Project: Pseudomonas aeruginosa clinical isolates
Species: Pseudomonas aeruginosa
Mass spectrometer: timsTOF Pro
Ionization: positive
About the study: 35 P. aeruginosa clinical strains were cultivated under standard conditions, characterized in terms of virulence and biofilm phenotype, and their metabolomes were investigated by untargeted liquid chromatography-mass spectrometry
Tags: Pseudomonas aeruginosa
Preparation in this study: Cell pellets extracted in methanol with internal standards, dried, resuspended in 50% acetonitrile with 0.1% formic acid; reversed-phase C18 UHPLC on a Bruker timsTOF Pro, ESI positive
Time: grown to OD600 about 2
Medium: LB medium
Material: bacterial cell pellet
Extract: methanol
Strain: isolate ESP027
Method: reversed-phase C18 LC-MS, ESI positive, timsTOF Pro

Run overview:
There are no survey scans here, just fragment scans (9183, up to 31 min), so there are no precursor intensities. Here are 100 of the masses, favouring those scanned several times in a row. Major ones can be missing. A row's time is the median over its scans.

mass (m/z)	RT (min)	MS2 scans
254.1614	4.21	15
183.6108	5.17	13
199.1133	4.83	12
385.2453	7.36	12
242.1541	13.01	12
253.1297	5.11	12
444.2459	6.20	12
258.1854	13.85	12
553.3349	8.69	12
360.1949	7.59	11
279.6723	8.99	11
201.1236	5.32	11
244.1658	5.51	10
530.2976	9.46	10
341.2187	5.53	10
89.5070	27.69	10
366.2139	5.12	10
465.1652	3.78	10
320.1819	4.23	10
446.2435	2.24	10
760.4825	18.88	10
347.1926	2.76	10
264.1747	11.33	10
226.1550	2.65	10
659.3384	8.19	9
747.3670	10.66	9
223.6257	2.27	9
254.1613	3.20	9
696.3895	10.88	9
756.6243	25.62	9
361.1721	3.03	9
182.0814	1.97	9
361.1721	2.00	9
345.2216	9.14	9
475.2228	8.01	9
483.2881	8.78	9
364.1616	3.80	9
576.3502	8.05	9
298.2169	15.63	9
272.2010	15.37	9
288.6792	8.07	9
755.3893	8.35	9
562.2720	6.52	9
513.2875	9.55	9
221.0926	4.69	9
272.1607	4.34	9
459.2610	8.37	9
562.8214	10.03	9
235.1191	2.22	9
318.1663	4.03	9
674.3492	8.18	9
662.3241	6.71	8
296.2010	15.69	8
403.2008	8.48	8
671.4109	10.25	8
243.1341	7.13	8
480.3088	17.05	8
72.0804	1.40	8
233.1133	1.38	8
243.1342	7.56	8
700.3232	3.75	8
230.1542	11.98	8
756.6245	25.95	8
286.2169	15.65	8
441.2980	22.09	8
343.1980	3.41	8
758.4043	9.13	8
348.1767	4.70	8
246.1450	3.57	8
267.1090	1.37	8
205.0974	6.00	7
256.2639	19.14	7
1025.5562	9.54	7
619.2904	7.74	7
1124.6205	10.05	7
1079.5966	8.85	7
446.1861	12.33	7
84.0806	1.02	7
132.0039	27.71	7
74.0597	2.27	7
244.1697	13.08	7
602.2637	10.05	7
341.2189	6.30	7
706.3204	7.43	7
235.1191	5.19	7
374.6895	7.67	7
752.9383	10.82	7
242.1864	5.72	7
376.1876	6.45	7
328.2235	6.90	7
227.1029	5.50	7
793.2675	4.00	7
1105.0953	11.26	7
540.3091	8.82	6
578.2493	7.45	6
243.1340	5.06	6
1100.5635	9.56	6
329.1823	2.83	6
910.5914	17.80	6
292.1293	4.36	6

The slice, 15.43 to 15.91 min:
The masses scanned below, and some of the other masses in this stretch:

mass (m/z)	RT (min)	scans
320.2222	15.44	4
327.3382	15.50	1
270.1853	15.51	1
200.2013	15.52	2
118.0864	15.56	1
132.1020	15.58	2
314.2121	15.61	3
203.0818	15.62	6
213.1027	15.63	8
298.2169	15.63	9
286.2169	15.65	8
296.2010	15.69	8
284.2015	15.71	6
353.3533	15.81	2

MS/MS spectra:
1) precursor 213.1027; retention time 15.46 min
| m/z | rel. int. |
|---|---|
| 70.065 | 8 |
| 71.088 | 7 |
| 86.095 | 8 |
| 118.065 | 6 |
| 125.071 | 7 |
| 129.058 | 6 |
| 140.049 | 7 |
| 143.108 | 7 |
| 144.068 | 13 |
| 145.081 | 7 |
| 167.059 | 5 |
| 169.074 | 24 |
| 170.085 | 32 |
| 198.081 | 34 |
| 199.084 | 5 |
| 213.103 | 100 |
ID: The ion is C13H13N2O+. This scan alone may not settle the call.

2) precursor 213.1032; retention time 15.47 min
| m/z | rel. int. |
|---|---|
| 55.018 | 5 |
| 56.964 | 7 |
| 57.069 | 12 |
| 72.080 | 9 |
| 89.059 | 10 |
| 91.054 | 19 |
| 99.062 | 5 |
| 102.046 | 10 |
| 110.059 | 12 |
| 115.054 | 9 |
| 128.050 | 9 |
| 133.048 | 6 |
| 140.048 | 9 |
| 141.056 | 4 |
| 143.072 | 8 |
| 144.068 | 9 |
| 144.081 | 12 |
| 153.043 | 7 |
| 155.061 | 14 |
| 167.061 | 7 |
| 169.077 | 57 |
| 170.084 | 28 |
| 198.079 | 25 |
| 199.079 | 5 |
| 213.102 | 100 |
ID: Ion formula probably C13H13N2O+. This scan alone may not settle the call.
Peak assignments:
  55.018: C3H3O+
  91.054: C7H7+
  102.046: C8H6+•
  115.054: C9H7+ loss of C4H6N2O
  128.050: C9H6N+ loss of C4H7NO
  144.068: C9H8N2+•
  144.081: C10H10N+ loss of C3H3NO
  155.061: C10H7N2+ loss of C3H6O
  167.061: C11H7N2+ loss of C2H6O
  198.079: C12H10N2O+•
  213.102: precursor

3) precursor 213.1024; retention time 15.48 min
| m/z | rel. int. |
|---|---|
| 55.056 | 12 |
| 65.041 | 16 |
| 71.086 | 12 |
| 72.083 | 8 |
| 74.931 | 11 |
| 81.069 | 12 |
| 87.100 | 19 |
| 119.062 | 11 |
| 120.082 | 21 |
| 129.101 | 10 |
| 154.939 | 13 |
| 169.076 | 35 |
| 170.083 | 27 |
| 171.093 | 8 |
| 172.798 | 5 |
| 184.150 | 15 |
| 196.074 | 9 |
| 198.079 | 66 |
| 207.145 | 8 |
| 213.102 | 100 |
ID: Likely formula C13H12N2O ([M+H]+, ion C13H13N2O+).

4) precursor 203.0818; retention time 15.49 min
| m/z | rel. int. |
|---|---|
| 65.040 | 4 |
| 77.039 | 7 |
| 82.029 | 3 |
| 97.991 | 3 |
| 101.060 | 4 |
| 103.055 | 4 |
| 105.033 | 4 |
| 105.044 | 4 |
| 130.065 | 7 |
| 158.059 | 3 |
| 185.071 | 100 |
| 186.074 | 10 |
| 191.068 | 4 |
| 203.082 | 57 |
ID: Tentatively Vasicinone, O=c1c2ccccc2nc2n1CCC2O (C11H10N2O2, [M+H]+). Likely class: Diazanaphthalenes.
Structure candidates for C11H10N2O2 [M+H]+, most likely first:
  Vasicinone, O=c1c2ccccc2nc2n1CCC2O 65%
  something else 35%
Peak assignments:
  77.039: C6H5+
  105.033: C7H5O+ loss of C4H6N2O
  130.065: C9H8N+ loss of C2H3NO2
  185.071: C11H9N2O+ loss of H2O
  203.082: precursor

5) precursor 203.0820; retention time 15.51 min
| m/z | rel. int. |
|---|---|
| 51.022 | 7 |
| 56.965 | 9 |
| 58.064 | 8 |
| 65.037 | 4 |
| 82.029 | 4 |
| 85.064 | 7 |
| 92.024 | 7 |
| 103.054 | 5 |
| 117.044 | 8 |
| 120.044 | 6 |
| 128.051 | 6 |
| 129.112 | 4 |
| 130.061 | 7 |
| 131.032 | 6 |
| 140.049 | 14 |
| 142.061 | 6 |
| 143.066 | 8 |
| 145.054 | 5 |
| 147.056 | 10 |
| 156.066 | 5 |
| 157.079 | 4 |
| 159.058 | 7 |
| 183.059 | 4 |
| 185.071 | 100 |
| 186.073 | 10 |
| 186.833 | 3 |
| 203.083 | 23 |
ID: Tentatively Vasicinone, O=c1c2ccccc2nc2n1CCC2O (C11H10N2O2, [M+H]+).
Structure candidates for C11H10N2O2 [M+H]+, most likely first:
  Vasicinone, O=c1c2ccccc2nc2n1CCC2O 58%
  something else 42%
Peak assignments:
  103.054: C8H7+
  117.044: C7H5N2+ loss of C4H6O2
  120.044: C7H6NO+ loss of C4H5NO
  128.051: C9H6N+ loss of C2H5NO2
  140.049: C10H6N+ loss of CH5NO2
  147.056: C8H7N2O+ loss of C3H4O
  185.071: C11H9N2O+ loss of H2O
  203.083: precursor

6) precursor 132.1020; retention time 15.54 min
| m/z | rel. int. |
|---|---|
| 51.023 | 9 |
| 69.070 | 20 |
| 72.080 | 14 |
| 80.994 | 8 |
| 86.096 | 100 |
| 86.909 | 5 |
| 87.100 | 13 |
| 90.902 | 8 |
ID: Tentatively Leucine, CC(C)CC(N)C(=O)O or a related isomer (C6H13NO2, [M+H]+).
Structure candidates for C6H13NO2 [M+H]+, most likely first:
  Leucine, CC(C)CC(N)C(=O)O 26%
  Isoleucine, CCC(C)C(N)C(=O)O 9%
  something else 65%
Peak assignments:
  51.023: C4H3+
  69.070: C5H9+ loss of CH5NO2
  86.096: C5H12N+ loss of CH2O2

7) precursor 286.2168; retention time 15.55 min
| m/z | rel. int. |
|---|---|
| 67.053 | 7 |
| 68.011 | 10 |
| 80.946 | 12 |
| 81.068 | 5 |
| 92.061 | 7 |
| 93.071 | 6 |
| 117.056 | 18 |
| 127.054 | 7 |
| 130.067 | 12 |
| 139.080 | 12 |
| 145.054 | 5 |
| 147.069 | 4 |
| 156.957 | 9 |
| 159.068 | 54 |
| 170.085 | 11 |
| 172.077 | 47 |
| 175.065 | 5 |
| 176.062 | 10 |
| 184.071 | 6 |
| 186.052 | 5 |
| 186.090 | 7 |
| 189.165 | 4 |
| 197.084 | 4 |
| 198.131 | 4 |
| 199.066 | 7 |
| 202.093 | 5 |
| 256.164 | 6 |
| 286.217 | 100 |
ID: Tentatively 2-Decyl-1H-quinolin-4-one, CCCCCCCCCCc1cc(=O)c2ccccc2[nH]1 or a related isomer (C19H27NO, [M+H]+).

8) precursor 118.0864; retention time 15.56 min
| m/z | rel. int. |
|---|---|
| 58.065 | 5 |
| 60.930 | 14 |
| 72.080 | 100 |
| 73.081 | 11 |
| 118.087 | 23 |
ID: The ion is C5H12NO2+. Likely class: Carboxylic acids and derivatives.
Peak assignments:
  58.065: C3H8N+ loss of C2H4O2
  72.080: C4H10N+ loss of CH2O2
  118.087: precursor

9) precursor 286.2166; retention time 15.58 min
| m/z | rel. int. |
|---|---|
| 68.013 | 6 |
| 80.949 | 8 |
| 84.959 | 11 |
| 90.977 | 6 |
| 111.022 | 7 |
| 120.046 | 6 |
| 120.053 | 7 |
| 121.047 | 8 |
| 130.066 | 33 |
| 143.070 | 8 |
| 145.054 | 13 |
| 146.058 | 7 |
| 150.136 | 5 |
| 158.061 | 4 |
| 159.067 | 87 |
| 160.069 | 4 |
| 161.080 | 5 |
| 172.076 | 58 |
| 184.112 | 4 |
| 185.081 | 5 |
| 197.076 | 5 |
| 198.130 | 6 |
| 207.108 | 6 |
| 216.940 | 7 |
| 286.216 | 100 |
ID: The ion is C19H28NO+. This scan alone may not settle the call.

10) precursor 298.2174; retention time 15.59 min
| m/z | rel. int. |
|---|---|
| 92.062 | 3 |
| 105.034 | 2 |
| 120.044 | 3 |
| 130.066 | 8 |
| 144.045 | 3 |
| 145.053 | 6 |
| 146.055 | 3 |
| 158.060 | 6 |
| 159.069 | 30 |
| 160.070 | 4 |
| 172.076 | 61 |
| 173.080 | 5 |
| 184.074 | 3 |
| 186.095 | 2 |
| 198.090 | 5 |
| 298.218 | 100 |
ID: Tentatively CCCCCCCCC=CCc1cc(=O)c2ccccc2[nH]1 or a related isomer (C20H27NO, [M+H]+). Likely class: Quinolines and derivatives.
Peak assignments:
  120.044: C7H6NO+
  130.066: C9H8N+
  144.045: C9H6NO+
  158.060: C10H8NO+
  159.069: C10H9NO+•
  172.076: C11H10NO+
  298.218: precursor

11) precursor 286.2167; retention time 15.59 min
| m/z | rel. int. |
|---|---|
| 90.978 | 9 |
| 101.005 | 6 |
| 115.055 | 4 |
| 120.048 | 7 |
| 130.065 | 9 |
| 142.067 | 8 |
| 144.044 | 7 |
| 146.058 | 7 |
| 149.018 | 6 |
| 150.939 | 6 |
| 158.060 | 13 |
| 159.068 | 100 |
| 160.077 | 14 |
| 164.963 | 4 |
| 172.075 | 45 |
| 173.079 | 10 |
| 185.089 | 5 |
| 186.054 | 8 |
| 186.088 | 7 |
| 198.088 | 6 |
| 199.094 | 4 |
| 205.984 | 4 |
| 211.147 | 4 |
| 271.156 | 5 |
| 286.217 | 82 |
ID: Likely formula C19H27NO ([M+H]+, ion C19H28NO+). This scan alone may not settle the call.
Structure candidates for C19H27NO [M+H]+, most likely first:
  2-Decyl-1H-quinolin-4-one, CCCCCCCCCCc1cc(=O)c2ccccc2[nH]1 44%
  something else 56%
Peak assignments:
  130.065: C9H8N+
  144.044: C9H6NO+
  158.060: C10H8NO+
  159.068: C10H9NO+•
  160.077: C10H10NO+
  172.075: C11H10NO+
  286.217: precursor

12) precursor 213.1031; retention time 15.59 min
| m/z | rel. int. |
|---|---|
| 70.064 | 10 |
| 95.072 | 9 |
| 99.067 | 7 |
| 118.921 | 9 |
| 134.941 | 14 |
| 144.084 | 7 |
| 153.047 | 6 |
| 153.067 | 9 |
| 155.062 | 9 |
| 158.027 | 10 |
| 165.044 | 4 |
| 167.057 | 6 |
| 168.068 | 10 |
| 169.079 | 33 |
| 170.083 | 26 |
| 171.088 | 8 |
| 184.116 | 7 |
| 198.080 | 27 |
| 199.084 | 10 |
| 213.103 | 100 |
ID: Ion formula probably C13H13N2O+.

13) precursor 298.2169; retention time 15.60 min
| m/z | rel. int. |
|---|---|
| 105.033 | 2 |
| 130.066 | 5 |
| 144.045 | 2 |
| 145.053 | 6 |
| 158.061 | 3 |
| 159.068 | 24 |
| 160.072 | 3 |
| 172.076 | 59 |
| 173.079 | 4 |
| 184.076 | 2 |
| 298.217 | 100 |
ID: Tentatively CCCCCCCCC=CCc1cc(=O)c2ccccc2[nH]1 or a related isomer (C20H27NO, [M+H]+).
Peak assignments:
  130.066: C9H8N+
  158.061: C10H8NO+
  159.068: C10H9NO+•
  172.076: C11H10NO+
  298.217: precursor

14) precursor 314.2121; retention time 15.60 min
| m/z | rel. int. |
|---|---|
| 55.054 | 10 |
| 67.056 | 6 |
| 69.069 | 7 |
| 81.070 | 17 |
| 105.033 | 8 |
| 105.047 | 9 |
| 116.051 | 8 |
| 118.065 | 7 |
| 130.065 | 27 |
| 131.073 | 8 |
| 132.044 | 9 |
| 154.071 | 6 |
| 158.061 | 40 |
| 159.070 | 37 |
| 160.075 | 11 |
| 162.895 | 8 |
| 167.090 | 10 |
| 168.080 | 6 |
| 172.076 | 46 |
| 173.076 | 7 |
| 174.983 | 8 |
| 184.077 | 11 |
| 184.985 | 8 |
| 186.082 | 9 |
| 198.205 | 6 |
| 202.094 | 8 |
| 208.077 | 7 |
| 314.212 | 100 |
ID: Likely formula C20H27NO2 ([M+H]+, ion C20H28NO2+).

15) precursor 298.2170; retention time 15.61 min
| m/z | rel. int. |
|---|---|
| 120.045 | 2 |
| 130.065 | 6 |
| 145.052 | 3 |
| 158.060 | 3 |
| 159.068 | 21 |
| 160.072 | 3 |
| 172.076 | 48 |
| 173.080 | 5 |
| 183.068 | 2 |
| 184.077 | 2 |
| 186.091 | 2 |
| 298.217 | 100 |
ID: Tentatively CCCCCCCCC=CCc1cc(=O)c2ccccc2[nH]1 or a related isomer (C20H27NO, [M+H]+). Likely class: Quinolines and derivatives.
Peak assignments:
  120.045: C7H6NO+
  130.065: C9H8N+
  158.060: C10H8NO+
  159.068: C10H9NO+•
  172.076: C11H10NO+
  184.077: C12H10NO+
  298.217: precursor

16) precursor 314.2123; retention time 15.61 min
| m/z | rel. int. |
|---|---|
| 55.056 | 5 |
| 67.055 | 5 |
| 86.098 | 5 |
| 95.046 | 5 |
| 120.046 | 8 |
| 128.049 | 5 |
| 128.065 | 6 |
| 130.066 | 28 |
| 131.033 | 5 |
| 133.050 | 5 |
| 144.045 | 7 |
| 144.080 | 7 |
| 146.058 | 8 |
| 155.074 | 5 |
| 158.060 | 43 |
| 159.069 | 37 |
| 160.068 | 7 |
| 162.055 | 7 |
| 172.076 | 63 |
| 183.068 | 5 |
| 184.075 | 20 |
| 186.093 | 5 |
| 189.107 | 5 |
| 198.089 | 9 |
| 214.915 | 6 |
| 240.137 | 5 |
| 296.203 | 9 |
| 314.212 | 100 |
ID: Neutral losses: H2O to 296.203. By mass alone: 130.066 C9H8N+, 128.049 C9H6N+, 67.055 C5H7+.

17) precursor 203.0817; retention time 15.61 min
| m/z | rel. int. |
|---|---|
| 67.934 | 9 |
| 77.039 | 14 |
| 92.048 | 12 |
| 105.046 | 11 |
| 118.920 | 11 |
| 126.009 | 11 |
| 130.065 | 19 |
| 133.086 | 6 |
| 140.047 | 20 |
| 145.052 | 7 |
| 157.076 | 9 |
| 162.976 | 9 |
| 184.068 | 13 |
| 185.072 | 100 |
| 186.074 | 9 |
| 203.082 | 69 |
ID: The ion is C11H11N2O2+. This scan alone may not settle the call.

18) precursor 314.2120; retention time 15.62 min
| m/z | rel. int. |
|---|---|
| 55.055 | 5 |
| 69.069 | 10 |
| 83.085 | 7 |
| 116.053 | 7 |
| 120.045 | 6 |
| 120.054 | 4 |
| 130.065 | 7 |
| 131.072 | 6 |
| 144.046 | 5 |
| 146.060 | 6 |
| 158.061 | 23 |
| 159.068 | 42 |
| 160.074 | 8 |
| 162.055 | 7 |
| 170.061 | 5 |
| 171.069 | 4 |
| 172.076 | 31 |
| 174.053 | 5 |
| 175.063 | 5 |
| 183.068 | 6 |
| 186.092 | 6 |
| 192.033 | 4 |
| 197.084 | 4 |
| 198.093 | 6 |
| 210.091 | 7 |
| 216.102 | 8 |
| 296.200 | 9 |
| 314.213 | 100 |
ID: Likely formula C20H27NO2 ([M+H]+, ion C20H28NO2+). Likely class: Quinolines and derivatives.
Structure candidates for C20H27NO2 [M+H]+, most likely first:
  CCCCCCCCCC=Cc1cc(=O)c2ccccc2n1O (in silico) 13%
  something else 87%
Peak assignments:
  55.055: C4H7+
  83.085: C6H11+
  120.045: C7H6NO+
  130.065: C9H8N+
  146.060: C9H8NO+
  158.061: C10H8NO+
  159.068: C10H9NO+•
  162.055: C9H8NO2+
  170.061: C11H8NO+
  172.076: C11H10NO+
  175.063: C10H9NO2+•
  183.068: C12H9NO+•
  186.092: C12H12NO+
  197.084: C13H11NO+•
  198.093: C13H12NO+
  216.102: C13H14NO2+ loss of C7H14
  314.213: precursor

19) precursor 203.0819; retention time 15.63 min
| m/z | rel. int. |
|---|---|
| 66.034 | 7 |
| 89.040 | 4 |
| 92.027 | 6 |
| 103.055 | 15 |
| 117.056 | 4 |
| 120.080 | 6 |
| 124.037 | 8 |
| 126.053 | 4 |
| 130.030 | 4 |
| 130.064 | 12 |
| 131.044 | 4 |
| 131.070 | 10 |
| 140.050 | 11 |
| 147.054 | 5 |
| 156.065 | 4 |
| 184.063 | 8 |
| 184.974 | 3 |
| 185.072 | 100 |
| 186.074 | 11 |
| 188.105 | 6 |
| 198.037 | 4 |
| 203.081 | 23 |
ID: The ion is C11H11N2O2+. This scan alone may not settle the call.

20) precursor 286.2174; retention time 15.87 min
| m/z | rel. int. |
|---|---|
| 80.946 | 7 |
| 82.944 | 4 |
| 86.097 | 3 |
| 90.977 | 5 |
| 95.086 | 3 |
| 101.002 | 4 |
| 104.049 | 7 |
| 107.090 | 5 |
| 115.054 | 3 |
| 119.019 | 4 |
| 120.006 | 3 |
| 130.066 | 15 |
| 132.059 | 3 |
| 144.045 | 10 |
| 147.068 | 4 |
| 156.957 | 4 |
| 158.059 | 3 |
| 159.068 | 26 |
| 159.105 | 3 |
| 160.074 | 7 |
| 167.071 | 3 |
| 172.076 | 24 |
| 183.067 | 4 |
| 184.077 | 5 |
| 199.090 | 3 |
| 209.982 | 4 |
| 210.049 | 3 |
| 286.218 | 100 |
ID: Likely formula C19H27NO ([M+H]+, ion C19H28NO+).

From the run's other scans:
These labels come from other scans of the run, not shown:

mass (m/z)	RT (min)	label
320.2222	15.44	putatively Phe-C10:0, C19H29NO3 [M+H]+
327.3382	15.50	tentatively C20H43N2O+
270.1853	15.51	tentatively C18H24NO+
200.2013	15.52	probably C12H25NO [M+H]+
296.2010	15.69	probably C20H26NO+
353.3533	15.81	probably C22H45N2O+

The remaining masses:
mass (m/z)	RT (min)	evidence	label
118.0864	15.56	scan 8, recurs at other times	C5H12NO2+ (perhaps background, or a peak's tail)
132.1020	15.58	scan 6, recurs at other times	tentatively Leucine or an isomer, C6H13NO2 [M+H]+ (perhaps background, or a peak's tail)
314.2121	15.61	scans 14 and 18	probably C20H27NO2 [M+H]+
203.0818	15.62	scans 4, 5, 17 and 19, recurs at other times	tentatively Vasicinone, C11H10N2O2 [M+H]+ (perhaps background, or a peak's tail)
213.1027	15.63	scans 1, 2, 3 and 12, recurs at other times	probably C13H12N2O [M+H]+ (perhaps background, or a peak's tail)
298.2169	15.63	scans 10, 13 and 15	tentatively CCCCCCCCC=CCc1cc(=O)c2ccccc2[nH]1 or an isomer, C20H27NO [M+H]+
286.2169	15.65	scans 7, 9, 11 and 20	tentatively 2-Decyl-1H-quinolin-4-one or an isomer, C19H27NO [M+H]+
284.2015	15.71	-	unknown